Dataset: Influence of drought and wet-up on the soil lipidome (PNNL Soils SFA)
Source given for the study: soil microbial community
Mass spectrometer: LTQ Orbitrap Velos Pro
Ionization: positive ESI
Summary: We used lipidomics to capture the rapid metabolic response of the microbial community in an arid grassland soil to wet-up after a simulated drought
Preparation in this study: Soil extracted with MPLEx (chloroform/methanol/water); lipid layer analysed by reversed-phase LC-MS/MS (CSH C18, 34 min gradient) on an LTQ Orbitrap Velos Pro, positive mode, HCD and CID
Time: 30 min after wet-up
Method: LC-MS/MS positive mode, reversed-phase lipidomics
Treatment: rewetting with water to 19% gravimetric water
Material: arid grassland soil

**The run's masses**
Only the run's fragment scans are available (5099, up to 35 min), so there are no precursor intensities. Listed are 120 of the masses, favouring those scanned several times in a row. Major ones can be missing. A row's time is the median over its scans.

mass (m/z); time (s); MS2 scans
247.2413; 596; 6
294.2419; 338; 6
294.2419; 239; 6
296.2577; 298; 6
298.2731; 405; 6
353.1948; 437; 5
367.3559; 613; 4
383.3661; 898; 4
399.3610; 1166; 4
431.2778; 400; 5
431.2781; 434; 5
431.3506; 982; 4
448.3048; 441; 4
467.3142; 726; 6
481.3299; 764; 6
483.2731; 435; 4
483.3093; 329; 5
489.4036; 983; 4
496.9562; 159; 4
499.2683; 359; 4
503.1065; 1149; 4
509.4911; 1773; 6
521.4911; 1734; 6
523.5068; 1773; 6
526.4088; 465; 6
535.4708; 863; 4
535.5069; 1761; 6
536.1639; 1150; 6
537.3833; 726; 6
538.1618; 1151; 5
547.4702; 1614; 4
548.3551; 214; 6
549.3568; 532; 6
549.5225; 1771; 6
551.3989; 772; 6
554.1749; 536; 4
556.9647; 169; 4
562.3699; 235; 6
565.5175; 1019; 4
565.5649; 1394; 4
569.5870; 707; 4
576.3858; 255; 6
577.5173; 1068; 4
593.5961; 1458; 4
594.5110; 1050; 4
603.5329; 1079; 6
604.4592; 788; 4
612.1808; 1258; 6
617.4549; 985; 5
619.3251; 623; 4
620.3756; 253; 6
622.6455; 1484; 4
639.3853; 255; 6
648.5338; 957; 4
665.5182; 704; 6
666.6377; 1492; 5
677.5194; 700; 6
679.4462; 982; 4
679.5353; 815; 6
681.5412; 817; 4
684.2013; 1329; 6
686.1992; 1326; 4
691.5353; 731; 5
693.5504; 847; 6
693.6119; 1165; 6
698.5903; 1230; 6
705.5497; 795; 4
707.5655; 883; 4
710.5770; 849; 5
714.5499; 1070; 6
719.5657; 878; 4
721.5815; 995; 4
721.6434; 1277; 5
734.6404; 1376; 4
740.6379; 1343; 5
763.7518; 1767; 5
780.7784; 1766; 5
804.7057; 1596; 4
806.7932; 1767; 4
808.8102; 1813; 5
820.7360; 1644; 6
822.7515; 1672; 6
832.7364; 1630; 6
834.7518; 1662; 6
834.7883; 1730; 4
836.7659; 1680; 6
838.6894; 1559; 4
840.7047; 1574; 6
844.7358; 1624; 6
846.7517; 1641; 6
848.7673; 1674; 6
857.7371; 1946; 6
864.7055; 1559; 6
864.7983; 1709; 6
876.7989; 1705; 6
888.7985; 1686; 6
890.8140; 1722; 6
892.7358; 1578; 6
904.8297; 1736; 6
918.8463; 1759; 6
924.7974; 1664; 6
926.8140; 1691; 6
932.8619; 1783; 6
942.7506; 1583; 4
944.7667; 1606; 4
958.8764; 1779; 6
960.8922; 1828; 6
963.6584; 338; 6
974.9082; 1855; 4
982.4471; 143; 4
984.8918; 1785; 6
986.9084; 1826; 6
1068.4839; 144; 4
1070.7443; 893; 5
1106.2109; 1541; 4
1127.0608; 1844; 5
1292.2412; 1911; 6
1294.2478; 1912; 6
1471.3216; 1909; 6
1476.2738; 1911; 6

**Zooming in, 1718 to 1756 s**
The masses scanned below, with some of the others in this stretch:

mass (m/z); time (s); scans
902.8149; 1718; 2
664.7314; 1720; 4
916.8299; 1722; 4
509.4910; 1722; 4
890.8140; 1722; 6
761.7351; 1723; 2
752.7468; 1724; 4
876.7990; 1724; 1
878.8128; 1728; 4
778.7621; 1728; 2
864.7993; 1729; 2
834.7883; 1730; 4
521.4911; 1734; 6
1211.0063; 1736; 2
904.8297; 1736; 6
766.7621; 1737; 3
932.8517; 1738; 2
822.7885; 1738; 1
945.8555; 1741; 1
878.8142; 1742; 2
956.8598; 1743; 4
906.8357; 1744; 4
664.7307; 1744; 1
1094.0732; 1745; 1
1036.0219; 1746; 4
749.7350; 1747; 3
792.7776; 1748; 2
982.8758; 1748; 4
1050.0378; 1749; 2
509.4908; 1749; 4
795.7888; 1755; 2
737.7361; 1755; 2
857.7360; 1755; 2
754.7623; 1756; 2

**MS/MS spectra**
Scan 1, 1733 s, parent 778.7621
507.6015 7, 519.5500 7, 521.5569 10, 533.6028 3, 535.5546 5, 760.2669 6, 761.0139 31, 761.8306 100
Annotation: Tentative composition C50H100NO4+. A better scan would help confirm this. Some main peaks are unassigned, so the spectrum may be mixed.

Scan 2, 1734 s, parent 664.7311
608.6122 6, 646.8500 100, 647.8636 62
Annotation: Likely inorganic or metal-containing ion. A better scan would help confirm this.

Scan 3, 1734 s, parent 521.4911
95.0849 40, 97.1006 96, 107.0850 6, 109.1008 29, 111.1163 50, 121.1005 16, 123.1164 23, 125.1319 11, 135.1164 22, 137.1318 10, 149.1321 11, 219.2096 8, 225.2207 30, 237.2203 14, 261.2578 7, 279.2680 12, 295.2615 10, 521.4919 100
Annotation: Formula candidates: C34H65O3+, score 0.89. Assuming C34H65O3+: assigned ions: 295.2615 C19H35O2+, 279.2680 C19H35O+, 261.2578 C19H33+, 237.2203 C16H29O+, 225.2207 C15H29O+, 219.2096 C16H27+, 149.1321 C11H17+, 137.1318 C10H17+, 135.1164 C10H15+, 125.1319 C9H17+, 123.1164 C9H15+, 121.1005 C9H13+, 111.1163 C8H15+, 109.1008 C8H13+, 107.0850 C8H11+, 97.1006 C7H13+, 95.0849 C7H11+. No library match.

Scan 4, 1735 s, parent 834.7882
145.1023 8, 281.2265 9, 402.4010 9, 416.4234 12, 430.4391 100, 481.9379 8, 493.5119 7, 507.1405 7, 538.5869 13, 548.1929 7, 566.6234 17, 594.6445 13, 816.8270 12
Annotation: Tentative composition C53H104NO5+. A better scan would help confirm this.
Peaks:
- 281.2265 C21H29+
- 416.4234 C29H54N+
- 430.4391 C30H56N+
- 566.6234 C38H80NO+
Candidates for C53H103NO5 [M+H]+, with the chance of each:
- CCCCCCCCCCCCCCCC(=O)OCCCCCCCCCCC=CCCCCCCCCCC(=O)NC(CO)C(O)CCCCCCCCCCCC, p=3%
- CCCCCCCCCCCCCCCC(=O)OCCCCCCCCCCCC=CCCCCCCCC(=O)NC(CO)C(O)CCCCCCCCCCCCC, p=3%
- CCCCCCCCCCCCCCCC(=O)OCCCCCCCCC=CCCCCCCCCCC(=O)NC(CO)C(O)CCCCCCCCCCCCCC, p=3%
- CCCCCCCCCCCCCCCCCCCCCC(=O)OCCCCCCC=CCCCC(=O)NC(CO)C(O)CCCCCCCCCCCCCCCC, p=3%
- not listed, p=88%

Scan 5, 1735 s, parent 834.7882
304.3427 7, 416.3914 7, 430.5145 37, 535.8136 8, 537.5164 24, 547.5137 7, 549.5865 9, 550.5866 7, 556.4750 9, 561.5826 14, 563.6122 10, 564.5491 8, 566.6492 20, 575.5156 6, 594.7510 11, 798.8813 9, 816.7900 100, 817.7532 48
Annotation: Ion C53H104NO5+, likely [M+H]+ of C53H103NO5; structure open.

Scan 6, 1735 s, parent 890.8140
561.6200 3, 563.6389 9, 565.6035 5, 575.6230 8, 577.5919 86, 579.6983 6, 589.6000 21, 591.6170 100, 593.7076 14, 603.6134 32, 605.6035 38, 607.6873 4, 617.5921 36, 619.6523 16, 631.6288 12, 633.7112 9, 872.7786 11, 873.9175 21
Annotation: Tentative composition C56H108NO6+.

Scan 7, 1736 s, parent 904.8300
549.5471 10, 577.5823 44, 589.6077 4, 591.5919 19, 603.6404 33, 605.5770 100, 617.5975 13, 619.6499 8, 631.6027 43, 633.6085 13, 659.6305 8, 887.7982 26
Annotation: Tentative composition C57H110NO6+.

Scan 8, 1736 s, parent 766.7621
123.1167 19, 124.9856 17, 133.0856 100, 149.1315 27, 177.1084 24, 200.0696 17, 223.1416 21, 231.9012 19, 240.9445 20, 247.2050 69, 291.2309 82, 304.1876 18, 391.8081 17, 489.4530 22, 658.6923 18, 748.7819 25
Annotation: Tentative composition C49H100NO4+.
Peaks:
- 123.1167 C9H15+
- 149.1315 C11H17+
- 247.2050 C17H27O+
- 291.2309 C19H31O2+

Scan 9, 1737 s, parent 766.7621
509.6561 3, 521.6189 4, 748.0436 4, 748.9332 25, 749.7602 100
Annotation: Tentative composition C49H100NO4+.

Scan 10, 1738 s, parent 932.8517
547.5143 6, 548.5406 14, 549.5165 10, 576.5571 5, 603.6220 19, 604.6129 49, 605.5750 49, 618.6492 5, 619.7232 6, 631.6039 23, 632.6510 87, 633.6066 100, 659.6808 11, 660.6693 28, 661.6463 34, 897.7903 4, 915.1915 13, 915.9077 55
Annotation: Composition C59H112NO6+; not identified further. Likely class: Glycerolipids. The selected precursor is its M+2 isotope peak.

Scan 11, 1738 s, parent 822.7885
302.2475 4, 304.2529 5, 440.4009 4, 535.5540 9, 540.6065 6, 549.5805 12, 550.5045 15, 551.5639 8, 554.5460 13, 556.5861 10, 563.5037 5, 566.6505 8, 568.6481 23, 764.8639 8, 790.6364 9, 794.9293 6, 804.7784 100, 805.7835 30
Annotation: Ion C52H104NO5+, likely [M+H]+ of C52H103NO5; structure open. Likely class: Fatty Acyls.
Peaks:
- 804.7784 C52H102NO4+

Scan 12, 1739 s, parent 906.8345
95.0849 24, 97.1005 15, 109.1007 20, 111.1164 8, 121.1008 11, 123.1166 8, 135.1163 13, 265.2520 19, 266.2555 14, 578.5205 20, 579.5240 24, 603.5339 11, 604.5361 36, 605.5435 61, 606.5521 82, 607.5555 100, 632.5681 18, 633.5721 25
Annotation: Tentative composition C57H110NO6+. The selected precursor is its M+2 isotope peak.

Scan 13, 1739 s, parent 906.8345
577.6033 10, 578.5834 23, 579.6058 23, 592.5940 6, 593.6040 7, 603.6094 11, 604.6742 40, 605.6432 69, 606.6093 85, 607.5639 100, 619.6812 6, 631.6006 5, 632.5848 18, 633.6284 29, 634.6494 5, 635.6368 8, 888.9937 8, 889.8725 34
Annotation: Tentative composition C57H110NO6+. The selected precursor is its M+2 isotope peak.

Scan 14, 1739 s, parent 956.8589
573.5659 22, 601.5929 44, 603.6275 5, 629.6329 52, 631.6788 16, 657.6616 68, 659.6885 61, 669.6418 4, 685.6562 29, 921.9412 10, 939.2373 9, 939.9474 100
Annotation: Tentative composition C61H114NO6+.

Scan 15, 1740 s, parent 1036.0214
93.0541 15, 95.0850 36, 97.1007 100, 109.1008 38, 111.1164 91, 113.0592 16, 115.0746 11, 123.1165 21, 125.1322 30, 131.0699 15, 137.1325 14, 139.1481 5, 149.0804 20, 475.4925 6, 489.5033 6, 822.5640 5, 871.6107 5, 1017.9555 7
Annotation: By mass alone: 137.1325 C10H17+, 131.0699 C6H11O3+, 125.1322 C9H17+, 123.1165 C9H15+, 111.1164 C8H15+, 109.1008 C8H13+, 97.1007 C7H13+, 95.0850 C7H11+, 93.0541 C3H9O3+. No formula scored well. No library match.

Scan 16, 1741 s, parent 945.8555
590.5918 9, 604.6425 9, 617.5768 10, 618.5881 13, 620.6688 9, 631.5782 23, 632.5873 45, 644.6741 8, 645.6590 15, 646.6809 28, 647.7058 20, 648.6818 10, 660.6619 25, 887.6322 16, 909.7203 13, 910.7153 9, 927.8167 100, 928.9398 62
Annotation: Tentative composition C59H113N2O6+. Another ion of the same compound would help confirm this.

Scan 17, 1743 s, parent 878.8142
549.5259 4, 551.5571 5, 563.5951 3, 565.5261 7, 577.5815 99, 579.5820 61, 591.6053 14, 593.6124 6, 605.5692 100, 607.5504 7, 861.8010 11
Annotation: Tentative composition C55H108NO6+.

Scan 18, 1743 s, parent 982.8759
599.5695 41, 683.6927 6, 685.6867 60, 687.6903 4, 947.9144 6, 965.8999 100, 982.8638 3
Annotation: Tentative composition C63H116NO6+. A better scan would help confirm this.

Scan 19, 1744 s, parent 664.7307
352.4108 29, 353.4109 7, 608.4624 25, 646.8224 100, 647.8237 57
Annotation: Likely inorganic or metal-containing ion.

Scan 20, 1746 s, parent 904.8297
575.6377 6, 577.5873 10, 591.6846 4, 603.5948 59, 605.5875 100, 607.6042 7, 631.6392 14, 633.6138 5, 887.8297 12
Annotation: Composition C57H110NO6+; not identified further. A better scan would help confirm this.
Peaks:
- 605.5875 C40H77O3+
- 631.6392 C43H83O2+
- 633.6138 C42H81O3+
- 887.8297 C57H109NO5+•

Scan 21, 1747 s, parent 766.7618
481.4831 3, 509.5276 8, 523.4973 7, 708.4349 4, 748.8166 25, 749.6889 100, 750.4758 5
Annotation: Tentative composition C49H100NO4+. A better scan would help confirm this. Some main peaks are unassigned, so the spectrum may be mixed.

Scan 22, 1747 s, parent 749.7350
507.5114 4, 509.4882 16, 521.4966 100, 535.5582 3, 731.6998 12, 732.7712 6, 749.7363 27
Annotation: Tentative composition C49H97O4+. A better scan would help confirm this.

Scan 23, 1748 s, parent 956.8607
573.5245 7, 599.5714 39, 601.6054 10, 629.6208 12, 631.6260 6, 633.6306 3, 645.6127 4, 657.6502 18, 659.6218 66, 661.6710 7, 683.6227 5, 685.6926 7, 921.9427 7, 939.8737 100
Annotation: Tentative composition C61H114NO6+. A better scan would help confirm this.

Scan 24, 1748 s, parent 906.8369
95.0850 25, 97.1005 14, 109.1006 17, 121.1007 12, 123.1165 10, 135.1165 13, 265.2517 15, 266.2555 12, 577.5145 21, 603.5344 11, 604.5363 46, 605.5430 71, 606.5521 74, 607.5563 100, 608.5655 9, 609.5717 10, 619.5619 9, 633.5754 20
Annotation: Composition C57H110NO6+; not identified further. The selected precursor is its M+2 isotope peak.

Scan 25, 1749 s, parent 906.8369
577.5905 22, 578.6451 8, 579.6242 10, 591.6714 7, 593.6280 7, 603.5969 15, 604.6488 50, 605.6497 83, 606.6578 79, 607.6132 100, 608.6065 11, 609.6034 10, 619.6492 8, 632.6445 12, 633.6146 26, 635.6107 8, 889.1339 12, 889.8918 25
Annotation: Composition C57H110NO6+; not identified further. The selected precursor is its M+2 isotope peak.

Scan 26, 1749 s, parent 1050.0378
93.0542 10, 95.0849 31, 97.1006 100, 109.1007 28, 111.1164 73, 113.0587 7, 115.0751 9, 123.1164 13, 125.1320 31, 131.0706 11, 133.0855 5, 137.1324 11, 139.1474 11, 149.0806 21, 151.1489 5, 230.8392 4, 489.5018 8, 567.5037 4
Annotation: By mass alone: 139.1474 C10H19+, 137.1324 C10H17+, 133.0855 C6H13O3+, 131.0706 C6H11O3+, 125.1320 C9H17+, 123.1164 C9H15+, 115.0751 C6H11O2+, 111.1164 C8H15+, 109.1007 C8H13+, 97.1006 C7H13+, 95.0849 C7H11+, 93.0542 C3H9O3+. No formula scored well. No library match.

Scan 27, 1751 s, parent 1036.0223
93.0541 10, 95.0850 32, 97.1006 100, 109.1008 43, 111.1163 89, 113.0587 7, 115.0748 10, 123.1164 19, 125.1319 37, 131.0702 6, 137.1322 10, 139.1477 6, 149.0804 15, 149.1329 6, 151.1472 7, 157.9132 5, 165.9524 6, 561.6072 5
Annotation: By mass alone: 151.1472 C11H19+, 139.1477 C10H19+, 137.1322 C10H17+, 131.0702 C6H11O3+, 125.1319 C9H17+, 123.1164 C9H15+, 111.1163 C8H15+, 109.1008 C8H13+, 97.1006 C7H13+, 95.0850 C7H11+, 93.0541 C3H9O3+. No formula scored well. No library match.

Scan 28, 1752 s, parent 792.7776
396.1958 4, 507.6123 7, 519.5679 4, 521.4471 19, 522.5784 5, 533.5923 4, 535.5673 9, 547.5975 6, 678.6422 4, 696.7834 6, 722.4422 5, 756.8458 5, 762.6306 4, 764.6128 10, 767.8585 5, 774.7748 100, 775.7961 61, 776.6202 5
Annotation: Tentative composition C51H102NO4+.

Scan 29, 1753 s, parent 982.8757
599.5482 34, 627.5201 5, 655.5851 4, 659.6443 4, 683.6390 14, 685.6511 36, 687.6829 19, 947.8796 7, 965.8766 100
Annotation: Tentative composition C63H116NO6+. A better scan would help confirm this.
Peaks:
- 655.5851 C40H79O6+
- 659.6443 C48H83+
- 965.8766 C63H115NO5+•

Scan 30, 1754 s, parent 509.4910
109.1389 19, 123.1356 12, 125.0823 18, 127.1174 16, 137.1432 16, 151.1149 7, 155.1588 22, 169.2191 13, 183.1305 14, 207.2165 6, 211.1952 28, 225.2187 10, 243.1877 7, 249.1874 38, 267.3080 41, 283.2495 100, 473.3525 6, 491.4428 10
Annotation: Tentative composition C33H65O3+. A better scan would help confirm this. Some main peaks are unassigned, so the spectrum may be mixed.

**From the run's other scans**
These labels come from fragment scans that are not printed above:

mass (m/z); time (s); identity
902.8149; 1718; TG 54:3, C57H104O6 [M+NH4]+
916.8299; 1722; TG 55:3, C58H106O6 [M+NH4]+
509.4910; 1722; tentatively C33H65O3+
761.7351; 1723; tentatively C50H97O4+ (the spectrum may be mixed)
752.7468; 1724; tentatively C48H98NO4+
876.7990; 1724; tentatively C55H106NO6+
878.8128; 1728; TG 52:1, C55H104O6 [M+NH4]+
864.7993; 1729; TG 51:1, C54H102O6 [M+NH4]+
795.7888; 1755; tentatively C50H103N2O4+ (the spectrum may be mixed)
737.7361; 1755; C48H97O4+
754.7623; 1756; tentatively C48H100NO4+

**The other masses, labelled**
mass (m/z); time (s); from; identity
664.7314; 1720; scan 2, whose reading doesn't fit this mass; unknown
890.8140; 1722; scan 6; tentatively C56H108NO6+
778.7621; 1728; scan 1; tentatively C50H100NO4+ (the spectrum may be mixed)
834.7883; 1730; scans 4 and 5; probably C53H103NO5 [M+H]+
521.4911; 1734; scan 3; unknown
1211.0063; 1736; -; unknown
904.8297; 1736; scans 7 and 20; tentatively C57H110NO6+
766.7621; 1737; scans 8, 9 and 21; tentatively C49H100NO4+
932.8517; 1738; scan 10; perhaps an isotope peak of C59H112NO6+
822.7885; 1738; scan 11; probably C52H103NO5 [M+H]+
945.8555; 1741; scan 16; tentatively C59H113N2O6+
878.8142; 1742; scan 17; tentatively C55H108NO6+
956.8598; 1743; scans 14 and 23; tentatively C61H114NO6+
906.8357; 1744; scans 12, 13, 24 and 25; perhaps an isotope peak of C57H110NO6+
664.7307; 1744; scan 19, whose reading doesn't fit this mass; unknown
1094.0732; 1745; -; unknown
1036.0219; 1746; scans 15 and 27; unknown
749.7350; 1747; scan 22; tentatively C49H97O4+
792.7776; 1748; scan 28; tentatively C51H102NO4+
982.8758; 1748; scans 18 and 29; tentatively C63H116NO6+
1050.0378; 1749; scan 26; unknown
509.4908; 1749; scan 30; tentatively C33H65O3+ (the spectrum may be mixed)
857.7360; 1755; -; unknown